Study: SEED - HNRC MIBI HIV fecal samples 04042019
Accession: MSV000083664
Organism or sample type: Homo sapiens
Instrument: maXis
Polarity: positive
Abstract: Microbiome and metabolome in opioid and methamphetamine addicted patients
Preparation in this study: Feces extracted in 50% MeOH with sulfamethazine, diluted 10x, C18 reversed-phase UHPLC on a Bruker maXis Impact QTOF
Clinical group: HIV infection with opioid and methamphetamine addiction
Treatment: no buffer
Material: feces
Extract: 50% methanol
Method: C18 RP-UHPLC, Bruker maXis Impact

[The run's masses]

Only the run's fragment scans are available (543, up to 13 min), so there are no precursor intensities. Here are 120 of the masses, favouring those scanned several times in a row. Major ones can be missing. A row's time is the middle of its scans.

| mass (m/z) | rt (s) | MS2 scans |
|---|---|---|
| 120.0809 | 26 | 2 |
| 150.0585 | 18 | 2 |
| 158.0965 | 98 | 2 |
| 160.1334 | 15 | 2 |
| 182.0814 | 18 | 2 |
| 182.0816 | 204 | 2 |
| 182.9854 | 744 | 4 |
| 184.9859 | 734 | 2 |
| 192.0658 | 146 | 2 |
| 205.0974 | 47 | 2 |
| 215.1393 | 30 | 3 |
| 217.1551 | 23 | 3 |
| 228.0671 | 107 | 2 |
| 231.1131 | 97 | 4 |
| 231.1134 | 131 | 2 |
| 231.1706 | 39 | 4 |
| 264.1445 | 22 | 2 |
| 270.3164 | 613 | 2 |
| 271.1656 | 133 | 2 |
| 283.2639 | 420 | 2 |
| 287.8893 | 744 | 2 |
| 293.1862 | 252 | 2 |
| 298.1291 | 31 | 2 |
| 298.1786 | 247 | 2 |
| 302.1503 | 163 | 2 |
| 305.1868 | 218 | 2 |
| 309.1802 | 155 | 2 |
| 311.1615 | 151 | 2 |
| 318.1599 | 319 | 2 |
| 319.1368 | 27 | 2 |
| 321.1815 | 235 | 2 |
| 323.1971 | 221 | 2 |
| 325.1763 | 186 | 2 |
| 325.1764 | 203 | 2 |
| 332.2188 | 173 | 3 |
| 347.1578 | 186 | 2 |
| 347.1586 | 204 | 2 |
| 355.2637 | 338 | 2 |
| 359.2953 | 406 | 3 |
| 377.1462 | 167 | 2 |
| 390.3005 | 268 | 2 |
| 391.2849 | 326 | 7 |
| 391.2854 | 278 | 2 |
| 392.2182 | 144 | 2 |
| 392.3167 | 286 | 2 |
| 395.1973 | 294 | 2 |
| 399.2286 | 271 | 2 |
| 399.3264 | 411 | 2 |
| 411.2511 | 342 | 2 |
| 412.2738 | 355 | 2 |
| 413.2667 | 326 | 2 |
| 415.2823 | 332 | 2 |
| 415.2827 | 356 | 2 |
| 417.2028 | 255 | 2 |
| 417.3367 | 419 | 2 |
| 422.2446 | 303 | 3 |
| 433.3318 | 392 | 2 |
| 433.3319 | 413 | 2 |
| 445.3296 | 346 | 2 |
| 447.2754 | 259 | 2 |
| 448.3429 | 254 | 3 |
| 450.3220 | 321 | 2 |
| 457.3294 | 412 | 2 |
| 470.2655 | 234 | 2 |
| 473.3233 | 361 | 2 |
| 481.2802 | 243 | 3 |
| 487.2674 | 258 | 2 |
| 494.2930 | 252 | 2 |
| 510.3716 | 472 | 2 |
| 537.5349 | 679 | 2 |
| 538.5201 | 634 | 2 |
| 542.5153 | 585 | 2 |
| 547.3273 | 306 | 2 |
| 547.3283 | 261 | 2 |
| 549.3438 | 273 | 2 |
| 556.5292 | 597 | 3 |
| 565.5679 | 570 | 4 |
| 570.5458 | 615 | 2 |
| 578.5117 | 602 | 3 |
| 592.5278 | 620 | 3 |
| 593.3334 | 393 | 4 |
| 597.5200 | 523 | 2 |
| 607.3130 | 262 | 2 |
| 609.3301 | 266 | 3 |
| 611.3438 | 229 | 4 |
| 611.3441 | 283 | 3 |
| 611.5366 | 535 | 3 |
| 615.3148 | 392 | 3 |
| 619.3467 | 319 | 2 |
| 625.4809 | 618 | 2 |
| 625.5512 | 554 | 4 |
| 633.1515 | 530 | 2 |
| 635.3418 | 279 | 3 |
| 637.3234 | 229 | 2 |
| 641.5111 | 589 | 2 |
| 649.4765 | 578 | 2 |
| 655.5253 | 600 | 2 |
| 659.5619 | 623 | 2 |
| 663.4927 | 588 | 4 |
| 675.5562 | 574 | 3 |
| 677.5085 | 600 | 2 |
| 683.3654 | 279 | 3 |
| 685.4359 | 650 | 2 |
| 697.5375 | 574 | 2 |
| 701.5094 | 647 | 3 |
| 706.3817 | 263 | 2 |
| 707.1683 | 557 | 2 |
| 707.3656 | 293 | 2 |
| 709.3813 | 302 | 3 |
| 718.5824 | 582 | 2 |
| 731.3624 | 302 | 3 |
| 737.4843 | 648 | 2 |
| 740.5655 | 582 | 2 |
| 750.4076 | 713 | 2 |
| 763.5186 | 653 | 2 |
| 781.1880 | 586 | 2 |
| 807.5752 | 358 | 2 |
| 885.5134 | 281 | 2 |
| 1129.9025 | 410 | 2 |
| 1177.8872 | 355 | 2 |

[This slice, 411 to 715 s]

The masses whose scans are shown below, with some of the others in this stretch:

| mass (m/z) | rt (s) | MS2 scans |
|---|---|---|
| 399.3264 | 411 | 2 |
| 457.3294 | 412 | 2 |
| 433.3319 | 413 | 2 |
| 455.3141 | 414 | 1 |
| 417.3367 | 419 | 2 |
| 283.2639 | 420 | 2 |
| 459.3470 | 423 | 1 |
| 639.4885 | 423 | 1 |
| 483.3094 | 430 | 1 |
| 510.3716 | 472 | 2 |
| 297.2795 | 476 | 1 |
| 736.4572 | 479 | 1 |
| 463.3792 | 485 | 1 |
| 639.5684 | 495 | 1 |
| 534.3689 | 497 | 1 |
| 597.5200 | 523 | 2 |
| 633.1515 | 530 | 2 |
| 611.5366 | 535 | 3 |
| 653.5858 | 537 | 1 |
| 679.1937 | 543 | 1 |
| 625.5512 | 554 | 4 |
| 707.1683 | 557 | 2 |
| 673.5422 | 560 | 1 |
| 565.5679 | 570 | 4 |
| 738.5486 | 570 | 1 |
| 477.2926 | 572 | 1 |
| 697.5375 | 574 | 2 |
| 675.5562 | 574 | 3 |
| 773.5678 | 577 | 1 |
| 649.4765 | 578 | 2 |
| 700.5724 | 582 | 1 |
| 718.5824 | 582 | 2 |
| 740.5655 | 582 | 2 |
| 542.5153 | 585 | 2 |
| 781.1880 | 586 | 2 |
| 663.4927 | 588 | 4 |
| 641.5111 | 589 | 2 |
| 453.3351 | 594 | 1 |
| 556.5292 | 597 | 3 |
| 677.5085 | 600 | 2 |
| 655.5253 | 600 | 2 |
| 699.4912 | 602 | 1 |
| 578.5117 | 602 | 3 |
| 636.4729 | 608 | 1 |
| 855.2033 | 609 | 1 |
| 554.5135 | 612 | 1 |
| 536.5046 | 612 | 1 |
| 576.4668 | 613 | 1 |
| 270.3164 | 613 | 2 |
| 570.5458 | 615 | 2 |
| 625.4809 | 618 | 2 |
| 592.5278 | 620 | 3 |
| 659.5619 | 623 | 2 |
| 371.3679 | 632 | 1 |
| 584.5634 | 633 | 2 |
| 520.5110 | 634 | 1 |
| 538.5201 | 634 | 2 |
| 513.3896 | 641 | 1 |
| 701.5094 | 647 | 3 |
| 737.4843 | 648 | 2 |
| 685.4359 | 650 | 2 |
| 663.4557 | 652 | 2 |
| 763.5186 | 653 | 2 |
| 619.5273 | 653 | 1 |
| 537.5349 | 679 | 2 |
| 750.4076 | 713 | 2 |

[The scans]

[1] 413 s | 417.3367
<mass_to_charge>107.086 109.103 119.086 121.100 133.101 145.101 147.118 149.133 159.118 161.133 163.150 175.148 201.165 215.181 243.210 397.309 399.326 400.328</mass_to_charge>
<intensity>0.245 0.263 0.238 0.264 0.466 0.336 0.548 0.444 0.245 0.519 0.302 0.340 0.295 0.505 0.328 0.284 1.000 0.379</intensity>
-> Ion formula C27H45O3+; adduct and structure open. Likely class: Steroids and steroid derivatives.
Peak formulas, by exact mass: 107.086: C8H11+; 119.086: C9H11+; 121.100: C9H13+; 133.101: C10H13+; 145.101: C11H13+; 147.118: C11H15+; 149.133: C11H17+; 161.133: C12H17+; 175.148: C13H19+; 201.165: C15H21+; 243.210: C18H27+; 399.326: C27H43O2+ (H2O lost)

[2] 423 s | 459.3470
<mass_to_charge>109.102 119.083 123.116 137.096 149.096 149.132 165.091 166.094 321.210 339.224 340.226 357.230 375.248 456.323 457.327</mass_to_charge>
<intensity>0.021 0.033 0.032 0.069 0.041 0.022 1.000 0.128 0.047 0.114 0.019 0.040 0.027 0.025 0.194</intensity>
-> Ion C29H47O4+, likely [M+H]+ of C29H46O4; structure open. Likely class: Prenol lipids. This scan alone may not settle the call.
Peak formulas, by exact mass: 137.096: C9H13O+; 149.096: C10H13O+; 165.091: C10H13O2+

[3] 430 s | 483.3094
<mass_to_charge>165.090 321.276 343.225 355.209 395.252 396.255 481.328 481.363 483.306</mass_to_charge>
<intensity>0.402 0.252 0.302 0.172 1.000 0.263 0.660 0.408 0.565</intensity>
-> Ion formula C28H44NaO5+; adduct and structure open. Another ion of the same compound would help confirm this.

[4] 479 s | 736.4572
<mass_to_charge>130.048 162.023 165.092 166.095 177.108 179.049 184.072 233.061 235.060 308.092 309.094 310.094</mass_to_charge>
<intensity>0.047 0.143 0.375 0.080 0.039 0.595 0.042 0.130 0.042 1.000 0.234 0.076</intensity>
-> Ion formula C39H66N3O8S+; adduct and structure open.
Peak formulas, by exact mass: 162.023: C5H8NO3S+; 165.092: C10H13O2+; 233.061: C16H9O2+; 235.060: C12H11O5+

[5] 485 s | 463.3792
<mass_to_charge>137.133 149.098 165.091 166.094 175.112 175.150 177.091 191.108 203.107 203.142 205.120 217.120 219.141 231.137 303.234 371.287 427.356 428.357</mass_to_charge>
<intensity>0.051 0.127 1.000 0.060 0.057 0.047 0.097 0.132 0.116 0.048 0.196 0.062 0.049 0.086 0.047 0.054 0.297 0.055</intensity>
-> Ion C29H51O4+, likely [M+H]+ of C29H50O4; structure open. Likely class: Prenol lipids.
Structure candidates for C29H50O4 [M+H]+, most likely first: Cc1c(C)c2c(c(C)c1O)CCC(C)(CCCC(C)CCCC(C)(O)CCCC(C)(C)O)O2, p=22%; Cc1c(C)c2c(c(C)c1O)CCC(C)(CCCC(C)CC(O)CC(C)CCCC(C)(C)O)O2, p=5%; CC1=C(C)C(=O)C(CCC(C)(O)CCCC(C)CCCC(C)CCCC(C)CO)=C(C)C1=O, p=4%; other, p=69%
Peak formulas, by exact mass: 137.133: C10H17+; 165.091: C10H13O2+; 175.112: C12H15O+; 177.091: C11H13O2+; 191.108: C12H15O2+; 203.107: C13H15O2+; 203.142: C14H19O+

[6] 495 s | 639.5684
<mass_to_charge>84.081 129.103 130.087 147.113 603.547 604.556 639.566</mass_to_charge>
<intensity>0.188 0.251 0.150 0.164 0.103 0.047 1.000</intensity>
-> Ion formula C38H75N2O5+; adduct and structure open.
Peak formulas, by exact mass: 84.081: C5H10N+; 129.103: C6H13N2O+; 130.087: C6H12NO2+; 147.113: C6H15N2O2+; 603.547: C38H71N2O3+ (2 H2O lost); 604.556: C38H72N2O3+•; 639.566: precursor

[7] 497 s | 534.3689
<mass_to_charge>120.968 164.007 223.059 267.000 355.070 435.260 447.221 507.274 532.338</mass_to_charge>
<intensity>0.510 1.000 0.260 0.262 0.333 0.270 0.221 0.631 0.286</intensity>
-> Tentative composition C29H54NNaO4P+. This scan alone may not settle the call.

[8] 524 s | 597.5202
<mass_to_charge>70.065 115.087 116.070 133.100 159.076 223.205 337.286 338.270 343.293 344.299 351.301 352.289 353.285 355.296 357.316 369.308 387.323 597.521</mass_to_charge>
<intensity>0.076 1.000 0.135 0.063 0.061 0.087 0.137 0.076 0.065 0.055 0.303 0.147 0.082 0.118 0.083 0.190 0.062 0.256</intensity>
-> Ion C35H69N2O5+, likely [M+H]+ of C35H68N2O5; structure open. Likely class: Carboxylic acids and derivatives.
Structure candidates for C35H68N2O5 [M+H]+, most likely first: CCCCCCCCCCCCCC(=O)OC(CCCCCCCCCCCCC)CC(=O)NC(CCCN)C(=O)O (in silico), p=16%; other, p=84%
Peak formulas, by exact mass: 70.065: C4H8N+; 115.087: C5H11N2O+; 159.076: C6H11N2O3+; 223.205: C15H27O+; 337.286: C20H37N2O2+; 338.270: C20H36NO3+; 351.301: C21H39N2O2+; 355.296: C20H39N2O3+; 387.323: C21H43N2O4+; 597.521: precursor

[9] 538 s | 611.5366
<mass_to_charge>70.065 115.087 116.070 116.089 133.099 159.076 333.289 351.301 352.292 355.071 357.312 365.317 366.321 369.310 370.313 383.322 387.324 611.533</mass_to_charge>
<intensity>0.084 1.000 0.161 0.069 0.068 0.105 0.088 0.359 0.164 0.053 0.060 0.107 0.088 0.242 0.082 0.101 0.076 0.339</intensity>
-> Ion C36H71N2O5+, likely [M+H]+ of C36H70N2O5; structure open. Likely class: Carboxylic acids and derivatives.
Structure candidates for C36H70N2O5 [M+H]+, most likely first: CCCCCCCCCCCCCC(CC(=O)NC(CCCN)C(=O)O)OC(=O)CCCCCCCCCCCC(C)C (in silico), p=8%; CCCCCCCCCCCCCCC(=O)OC(CCCCCCCCCCCCC)CC(=O)NC(CCCN)C(=O)O (in silico), p=3%; CC(C)CCCCCCCCCCCC(=O)OC(CCCCCCCCCCC(C)C)CC(=O)NC(CCCN)C(=O)O (in silico), p=3%; other, p=86%
Peak formulas, by exact mass: 70.065: C4H8N+; 115.087: C5H11N2O+; 116.070: C5H10NO2+; 159.076: C6H11N2O3+; 351.301: C21H39N2O2+; 357.312: C20H41N2O3+; 365.317: C22H41N2O2+

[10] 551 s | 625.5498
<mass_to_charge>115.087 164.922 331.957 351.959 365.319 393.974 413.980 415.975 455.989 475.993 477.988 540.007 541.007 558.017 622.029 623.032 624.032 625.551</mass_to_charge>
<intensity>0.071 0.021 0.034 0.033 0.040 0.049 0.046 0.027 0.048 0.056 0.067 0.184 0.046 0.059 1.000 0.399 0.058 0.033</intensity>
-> Ion formula C37H73N2O5+; adduct and structure open. Some main peaks are unassigned, so the spectrum may be mixed.

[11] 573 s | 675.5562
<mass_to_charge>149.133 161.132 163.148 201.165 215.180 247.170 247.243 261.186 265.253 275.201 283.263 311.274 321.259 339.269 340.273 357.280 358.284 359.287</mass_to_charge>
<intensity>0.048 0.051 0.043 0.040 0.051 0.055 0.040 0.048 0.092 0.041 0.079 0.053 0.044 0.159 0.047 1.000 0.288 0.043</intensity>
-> Ion formula C42H75O6+; adduct and structure open. Likely class: Steroids and steroid derivatives.
Peak formulas, by exact mass: 149.133: C11H17+; 161.132: C12H17+; 163.148: C12H19+; 215.180: C16H23+; 247.170: C16H23O2+; 265.253: C18H33O+; 275.201: C18H27O2+; 283.263: C18H35O2+; 311.274: C23H35+; 339.269: C24H35O+; 357.280: C24H37O2+

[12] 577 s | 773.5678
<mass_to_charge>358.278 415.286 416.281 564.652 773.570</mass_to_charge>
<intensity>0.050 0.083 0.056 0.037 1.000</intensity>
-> Tentative composition C48H78NaO6+. Another ion of the same compound would help confirm this.

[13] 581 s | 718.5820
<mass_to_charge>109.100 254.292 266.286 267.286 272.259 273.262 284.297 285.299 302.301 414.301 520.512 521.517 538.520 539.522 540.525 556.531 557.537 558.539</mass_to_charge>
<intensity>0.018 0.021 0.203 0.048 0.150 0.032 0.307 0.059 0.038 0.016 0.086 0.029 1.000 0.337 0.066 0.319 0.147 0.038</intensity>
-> A weak lead: HexCer 34:0;O3, C40H79NO9, [M+H]+.
Peak formulas, by exact mass: 272.259: C16H34NO2+; 538.520: C34H68NO3+; 556.531: C34H70NO4+

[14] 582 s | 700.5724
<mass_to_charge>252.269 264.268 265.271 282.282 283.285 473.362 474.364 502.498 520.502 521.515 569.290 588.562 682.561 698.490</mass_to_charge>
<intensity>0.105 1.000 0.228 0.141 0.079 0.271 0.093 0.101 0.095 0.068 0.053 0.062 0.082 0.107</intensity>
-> HexCer 18:1;O2/16:0, C40H77NO8, [M+H]+; hexosylceramide by its class-specific fragments.
Peak formulas, by exact mass: 252.269: C17H34N+; 264.268: C18H34N+; 502.498: C34H64NO+; 682.561: C40H76NO7+ (H2O lost)

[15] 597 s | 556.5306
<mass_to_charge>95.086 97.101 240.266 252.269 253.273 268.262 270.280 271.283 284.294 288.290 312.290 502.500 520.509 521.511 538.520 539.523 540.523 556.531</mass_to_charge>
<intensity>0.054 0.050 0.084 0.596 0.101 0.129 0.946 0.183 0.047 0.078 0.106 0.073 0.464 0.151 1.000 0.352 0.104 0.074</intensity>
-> Ion C34H70NO4+, likely [M+H]+ of C34H69NO4; structure open. Likely class: Sphingolipids.
Peak formulas, by exact mass: 95.086: C7H11+; 97.101: C7H13+; 252.269: C17H34N+; 270.280: C17H36NO+; 284.294: C18H38NO+; 288.290: C17H38NO2+; 312.290: C19H38NO2+; 502.500: C34H64NO+ (3 H2O lost); 520.509: C34H66NO2+ (2 H2O lost); 538.520: C34H68NO3+ (H2O lost); 556.531: precursor

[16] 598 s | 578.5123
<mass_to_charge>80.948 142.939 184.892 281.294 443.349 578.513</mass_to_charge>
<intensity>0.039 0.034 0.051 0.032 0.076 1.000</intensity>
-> Appears at about the same time as scan 15, and together they fit one molecule, C34H69NO4, as [M+H]+ there and [M+Na]+ here. That would make the ion C34H69NNaO4+.

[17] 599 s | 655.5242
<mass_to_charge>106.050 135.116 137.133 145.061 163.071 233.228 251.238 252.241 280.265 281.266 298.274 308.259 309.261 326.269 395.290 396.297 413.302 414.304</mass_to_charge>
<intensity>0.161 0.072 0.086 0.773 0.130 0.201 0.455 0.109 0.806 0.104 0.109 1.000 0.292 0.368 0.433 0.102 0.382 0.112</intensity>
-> Ion C37H71N2O7+, likely [M+H]+ of C37H70N2O7; structure open. Likely class: Carboxylic acids and derivatives.
Structure candidates for C37H70N2O7 [M+H]+, most likely first: CC(C)CCCCCCCCCCCC(=O)OC(CCCCCCCCCCCC(C)C)CC(=O)NCC(=O)NC(CO)C(=O)O, p=49%; NAGlySer 15:0/17:0, CCCCCCCCCCCCCCC(=O)OC(CCCCCCCC)CCCCCCCC(=O)NCC(=O)NC(CO)C(=O)O, p=5%; other, p=46%
Peak formulas, by exact mass: 106.050: C3H8NO3+; 135.116: C10H15+; 137.133: C10H17+; 145.061: C5H9N2O3+; 163.071: C5H11N2O4+; 251.238: C17H31O+; 280.265: C18H34NO+; 298.274: C18H36NO2+; 308.259: C19H34NO2+; 326.269: C19H36NO3+; 395.290: C22H39N2O4+; 413.302: C22H41N2O5+

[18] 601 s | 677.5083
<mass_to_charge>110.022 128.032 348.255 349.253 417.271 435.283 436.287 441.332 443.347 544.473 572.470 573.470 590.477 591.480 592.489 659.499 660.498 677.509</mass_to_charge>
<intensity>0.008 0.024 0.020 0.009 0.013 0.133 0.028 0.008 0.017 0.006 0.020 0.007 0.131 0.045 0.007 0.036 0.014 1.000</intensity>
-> Comes out with scan 17, and together they fit one molecule, C37H70N2O7, as [M+H]+ there and [M+Na]+ here. So this ion is probably C37H70N2NaO7+.
Structure candidates for C37H70N2O7 [M+Na]+, most likely first: CC(C)CCCCCCCCCCCC(=O)OC(CCCCCCCCCCCC(C)C)CC(=O)NCC(=O)NC(CO)C(=O)O, p=48%; NAGlySer 15:0/17:0, CCCCCCCCCCCCCCC(=O)OC(CCCCCCCC)CCCCCCCC(=O)NCC(=O)NC(CO)C(=O)O, p=7%; CCCC(C)CCCCCCCCCC(CC(=O)NCC(=O)NC(CO)C(=O)O)OC(=O)CCCCCCCCCCCC(C)C, p=5%; other, p=40%
Peak formulas, by exact mass: 110.022: C3H5NNaO2+; 128.032: C3H7NNaO3+; 348.255: C21H34NO3+; 349.253: C25H33O+; 435.283: C22H40N2NaO5+; 441.332: C24H45N2O5+; 443.347: C22H48N2NaO5+; 544.473: C35H62NO3+; 572.470: C36H62NO4+; 659.499: C37H68N2NaO6+ (H2O lost); 677.509: precursor

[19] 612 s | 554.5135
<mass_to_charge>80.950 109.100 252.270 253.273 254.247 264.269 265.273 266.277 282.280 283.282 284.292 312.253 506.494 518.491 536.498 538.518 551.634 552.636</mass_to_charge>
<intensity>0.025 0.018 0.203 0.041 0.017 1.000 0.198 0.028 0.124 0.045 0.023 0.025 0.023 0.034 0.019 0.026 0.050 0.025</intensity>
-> Ion C34H68NO4+, likely [M+H]+ of C34H67NO4; structure open.
Peak formulas, by exact mass: 252.270: C17H34N+; 264.269: C18H34N+; 282.280: C18H36NO+

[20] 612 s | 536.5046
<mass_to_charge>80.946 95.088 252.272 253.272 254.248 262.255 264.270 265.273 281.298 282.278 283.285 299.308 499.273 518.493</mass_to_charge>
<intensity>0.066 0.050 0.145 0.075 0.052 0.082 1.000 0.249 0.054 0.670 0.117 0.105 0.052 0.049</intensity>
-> Appears at about the same time as scan 19, and together they fit one molecule, C34H67NO4, as [M+H]+ there and [M+H-H2O]+ here. From this scan alone: Cer 18:1;O2/16:1, C34H65NO3, [M+H]+; ceramide by its class-specific fragments. Double-bond positions are not determined.
Peak formulas, by exact mass: 254.248: C16H32NO+; 264.270: C18H34N+; 518.493: C34H64NO2+ (H2O lost)

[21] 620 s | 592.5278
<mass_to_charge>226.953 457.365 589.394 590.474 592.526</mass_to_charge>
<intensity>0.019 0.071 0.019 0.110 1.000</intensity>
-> Ion formula C35H71NNaO4+; adduct and structure open. Another ion of the same compound would help confirm this.

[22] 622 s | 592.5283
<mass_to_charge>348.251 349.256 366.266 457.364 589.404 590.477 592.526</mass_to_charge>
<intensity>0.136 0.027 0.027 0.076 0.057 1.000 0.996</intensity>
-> Ion formula C35H71NNaO4+; adduct and structure open. Another ion of the same compound would help confirm this.

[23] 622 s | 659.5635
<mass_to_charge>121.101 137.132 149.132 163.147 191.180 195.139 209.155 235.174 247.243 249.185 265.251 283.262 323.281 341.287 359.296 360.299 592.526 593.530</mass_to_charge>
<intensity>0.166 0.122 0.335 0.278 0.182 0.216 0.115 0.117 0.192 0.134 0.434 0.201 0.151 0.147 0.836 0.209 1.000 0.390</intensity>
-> Tentative composition C42H75O5+. This scan alone may not settle the call.

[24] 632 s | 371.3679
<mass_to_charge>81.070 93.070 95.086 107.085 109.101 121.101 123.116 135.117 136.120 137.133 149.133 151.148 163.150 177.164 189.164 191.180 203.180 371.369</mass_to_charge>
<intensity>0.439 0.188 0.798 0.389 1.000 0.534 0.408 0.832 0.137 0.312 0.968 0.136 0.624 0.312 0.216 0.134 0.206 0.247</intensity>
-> Ion formula C27H47+; adduct and structure open. Likely class: Steroids and steroid derivatives.
Peak formulas, by exact mass: 81.070: C6H9+; 93.070: C7H9+; 95.086: C7H11+; 107.085: C8H11+; 109.101: C8H13+; 121.101: C9H13+; 123.116: C9H15+; 135.117: C10H15+; 137.133: C10H17+; 149.133: C11H17+; 151.148: C11H19+; 177.164: C13H21+; 189.164: C14H21+; 191.180: C14H23+; 203.180: C15H23+; 371.369: precursor

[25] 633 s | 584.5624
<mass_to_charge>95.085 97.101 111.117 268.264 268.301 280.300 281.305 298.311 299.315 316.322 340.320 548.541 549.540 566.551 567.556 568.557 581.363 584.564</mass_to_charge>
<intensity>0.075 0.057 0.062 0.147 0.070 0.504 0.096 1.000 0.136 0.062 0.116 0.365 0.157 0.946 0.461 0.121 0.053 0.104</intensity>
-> Ion C36H74NO4+, likely [M+H]+ of C36H73NO4; structure open. Likely class: Sphingolipids.
Peak formulas, by exact mass: 95.085: C7H11+; 97.101: C7H13+; 111.117: C8H15+; 268.264: C17H34NO+; 268.301: C18H38N+; 280.300: C19H38N+; 298.311: C19H40NO+; 316.322: C19H42NO2+; 548.541: C36H70NO2+ (2 H2O lost); 566.551: C36H72NO3+ (H2O lost); 584.564: precursor

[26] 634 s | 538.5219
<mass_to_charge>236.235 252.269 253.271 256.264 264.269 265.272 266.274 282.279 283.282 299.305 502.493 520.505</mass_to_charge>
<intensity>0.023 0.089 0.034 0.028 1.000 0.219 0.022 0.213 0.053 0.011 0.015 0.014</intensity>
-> Lipid: Cer 18:1;O2/16:0 (C34H67NO3, [M+H]+). Double-bond positions are not determined.
Peak formulas, by exact mass: 252.269: C17H34N+; 264.269: C18H34N+; 282.279: C18H36NO+

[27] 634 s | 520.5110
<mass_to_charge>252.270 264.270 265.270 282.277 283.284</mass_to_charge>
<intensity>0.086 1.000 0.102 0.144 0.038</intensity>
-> Level 3: Cer 18:1;O2/16:0 | C34H67NO3 | [M+H-H2O]+.
Peak formulas, by exact mass: 252.270: C17H34N+; 264.270: C18H34N+

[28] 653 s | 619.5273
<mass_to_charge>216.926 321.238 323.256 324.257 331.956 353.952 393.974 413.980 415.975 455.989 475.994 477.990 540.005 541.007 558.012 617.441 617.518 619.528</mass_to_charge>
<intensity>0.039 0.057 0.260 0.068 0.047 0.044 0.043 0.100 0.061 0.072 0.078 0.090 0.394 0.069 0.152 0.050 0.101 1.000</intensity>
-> Tentative composition C37H72NaO5+. Another ion of the same compound would help confirm this.

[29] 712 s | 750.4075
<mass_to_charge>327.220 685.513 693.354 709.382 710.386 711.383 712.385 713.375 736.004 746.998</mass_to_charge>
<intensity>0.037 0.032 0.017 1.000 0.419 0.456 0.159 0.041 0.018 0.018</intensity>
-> Formula candidates: C39H60NO13+ 0.30.

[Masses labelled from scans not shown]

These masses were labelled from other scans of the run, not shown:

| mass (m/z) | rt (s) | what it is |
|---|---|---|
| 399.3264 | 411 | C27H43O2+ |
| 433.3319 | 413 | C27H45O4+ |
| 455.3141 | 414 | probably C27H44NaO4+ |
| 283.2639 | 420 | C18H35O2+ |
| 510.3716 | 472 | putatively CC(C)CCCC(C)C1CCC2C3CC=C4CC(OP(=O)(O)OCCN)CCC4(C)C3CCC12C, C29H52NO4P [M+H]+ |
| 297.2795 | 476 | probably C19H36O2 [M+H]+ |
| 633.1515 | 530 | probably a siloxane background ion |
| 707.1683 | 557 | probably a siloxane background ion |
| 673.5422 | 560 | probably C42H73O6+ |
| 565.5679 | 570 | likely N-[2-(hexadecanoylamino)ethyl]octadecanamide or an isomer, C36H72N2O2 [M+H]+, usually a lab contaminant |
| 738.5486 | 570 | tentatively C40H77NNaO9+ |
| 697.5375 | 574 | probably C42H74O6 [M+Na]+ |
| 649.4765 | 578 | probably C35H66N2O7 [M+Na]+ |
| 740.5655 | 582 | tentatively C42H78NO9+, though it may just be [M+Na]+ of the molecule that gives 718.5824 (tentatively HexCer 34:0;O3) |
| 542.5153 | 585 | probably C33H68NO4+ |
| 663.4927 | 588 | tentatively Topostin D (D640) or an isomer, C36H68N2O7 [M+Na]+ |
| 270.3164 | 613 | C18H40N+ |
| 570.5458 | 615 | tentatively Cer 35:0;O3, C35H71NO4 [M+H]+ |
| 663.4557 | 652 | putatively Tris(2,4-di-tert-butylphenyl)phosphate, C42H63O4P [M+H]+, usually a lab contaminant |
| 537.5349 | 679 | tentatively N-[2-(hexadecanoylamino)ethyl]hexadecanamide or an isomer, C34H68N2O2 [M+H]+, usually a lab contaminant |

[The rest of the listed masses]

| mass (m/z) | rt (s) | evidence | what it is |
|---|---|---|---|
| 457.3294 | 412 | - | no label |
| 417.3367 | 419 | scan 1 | C27H45O3+ |
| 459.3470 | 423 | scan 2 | probably C29H46O4 [M+H]+ |
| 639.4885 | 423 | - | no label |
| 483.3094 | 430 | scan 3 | probably C28H44NaO5+ |
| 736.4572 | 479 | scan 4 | C39H66N3O8S+ |
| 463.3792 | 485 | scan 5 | probably C29H50O4 [M+H]+ |
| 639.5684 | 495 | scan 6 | C38H75N2O5+ |
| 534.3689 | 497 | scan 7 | tentatively C29H54NNaO4P+ |
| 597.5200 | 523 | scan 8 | probably C35H68N2O5 [M+H]+ |
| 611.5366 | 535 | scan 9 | probably C36H70N2O5 [M+H]+ |
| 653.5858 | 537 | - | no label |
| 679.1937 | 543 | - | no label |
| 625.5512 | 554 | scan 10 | probably C37H73N2O5+ (the spectrum may be mixed) |
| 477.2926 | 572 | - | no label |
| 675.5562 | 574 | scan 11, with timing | probably [M+H]+ of the molecule that gives 697.5375 (C42H74O6) |
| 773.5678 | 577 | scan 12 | tentatively C48H78NaO6+ |
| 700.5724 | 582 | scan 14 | HexCer 18:1;O2/16:0, C40H77NO8 [M+H]+ |
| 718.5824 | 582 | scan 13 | tentatively HexCer 34:0;O3, C40H79NO9 [M+H]+ |
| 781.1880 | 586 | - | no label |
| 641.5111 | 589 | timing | probably [M+H]+ of the molecule that gives 663.4927 (tentatively Topostin D (D640) or an isomer) |
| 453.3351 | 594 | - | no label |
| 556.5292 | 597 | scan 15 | probably C34H69NO4 [M+H]+ |
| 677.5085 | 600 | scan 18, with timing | probably [M+Na]+ of the molecule that gives 655.5253 (C37H70N2O7) |
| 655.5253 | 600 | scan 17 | probably C37H70N2O7 [M+H]+ |
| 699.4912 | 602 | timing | probably [M+2Na-H]+ of the molecule that gives 655.5253 (C37H70N2O7) |
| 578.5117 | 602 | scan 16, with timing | probably [M+Na]+ of the molecule that gives 556.5292 (C34H69NO4) |
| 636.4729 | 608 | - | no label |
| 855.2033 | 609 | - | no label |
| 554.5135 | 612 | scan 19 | probably C34H67NO4 [M+H]+ |
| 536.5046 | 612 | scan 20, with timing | Cer 18:1;O2/16:1, C34H65NO3 [M+H]+, though it may just be [M+H-H2O]+ of the molecule that gives 554.5135 (C34H67NO4) |
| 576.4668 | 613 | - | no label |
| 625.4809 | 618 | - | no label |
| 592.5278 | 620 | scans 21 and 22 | probably C35H71NNaO4+ |
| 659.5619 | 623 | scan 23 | tentatively C42H75O5+ |
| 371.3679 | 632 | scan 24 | C27H47+ |
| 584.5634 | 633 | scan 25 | probably C36H73NO4 [M+H]+ |
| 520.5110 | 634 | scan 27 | Cer 18:1;O2/16:0, C34H67NO3 [M+H-H2O]+ |
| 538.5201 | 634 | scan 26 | Cer 18:1;O2/16:0, C34H67NO3 [M+H]+ |
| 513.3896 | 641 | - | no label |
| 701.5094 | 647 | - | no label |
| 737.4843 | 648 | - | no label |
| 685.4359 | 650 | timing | probably [M+Na]+ of the molecule that gives 663.4557 (putatively Tris(2,4-di-tert-butylphenyl)phosphate), usually a lab contaminant |
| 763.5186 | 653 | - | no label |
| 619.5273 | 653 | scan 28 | tentatively C37H72NaO5+ |
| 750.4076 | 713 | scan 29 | no label |

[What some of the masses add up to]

- At 574 s, 2 masses probably come from one molecule, C42H74O6: 697.5375 [M+Na]+ and 675.5562 [M+H]+.
- At 588 s, 2 masses probably come from one molecule, tentatively Topostin D (D640) or an isomer (C36H68N2O7): 663.4927 [M+Na]+ and 641.5111 [M+H]+.
- At 597 s, 2 masses probably come from one molecule, C34H69NO4: 556.5292 [M+H]+ and 578.5117 [M+Na]+.
- At 600 s, 3 masses probably come from one molecule, C37H70N2O7: 655.5253 [M+H]+, 677.5085 [M+Na]+ and 699.4912 [M+2Na-H]+.
- At 652 s, 2 masses probably come from one molecule, putatively Tris(2,4-di-tert-butylphenyl)phosphate (C42H63O4P), usually a lab contaminant: 663.4557 [M+H]+ and 685.4359 [M+Na]+.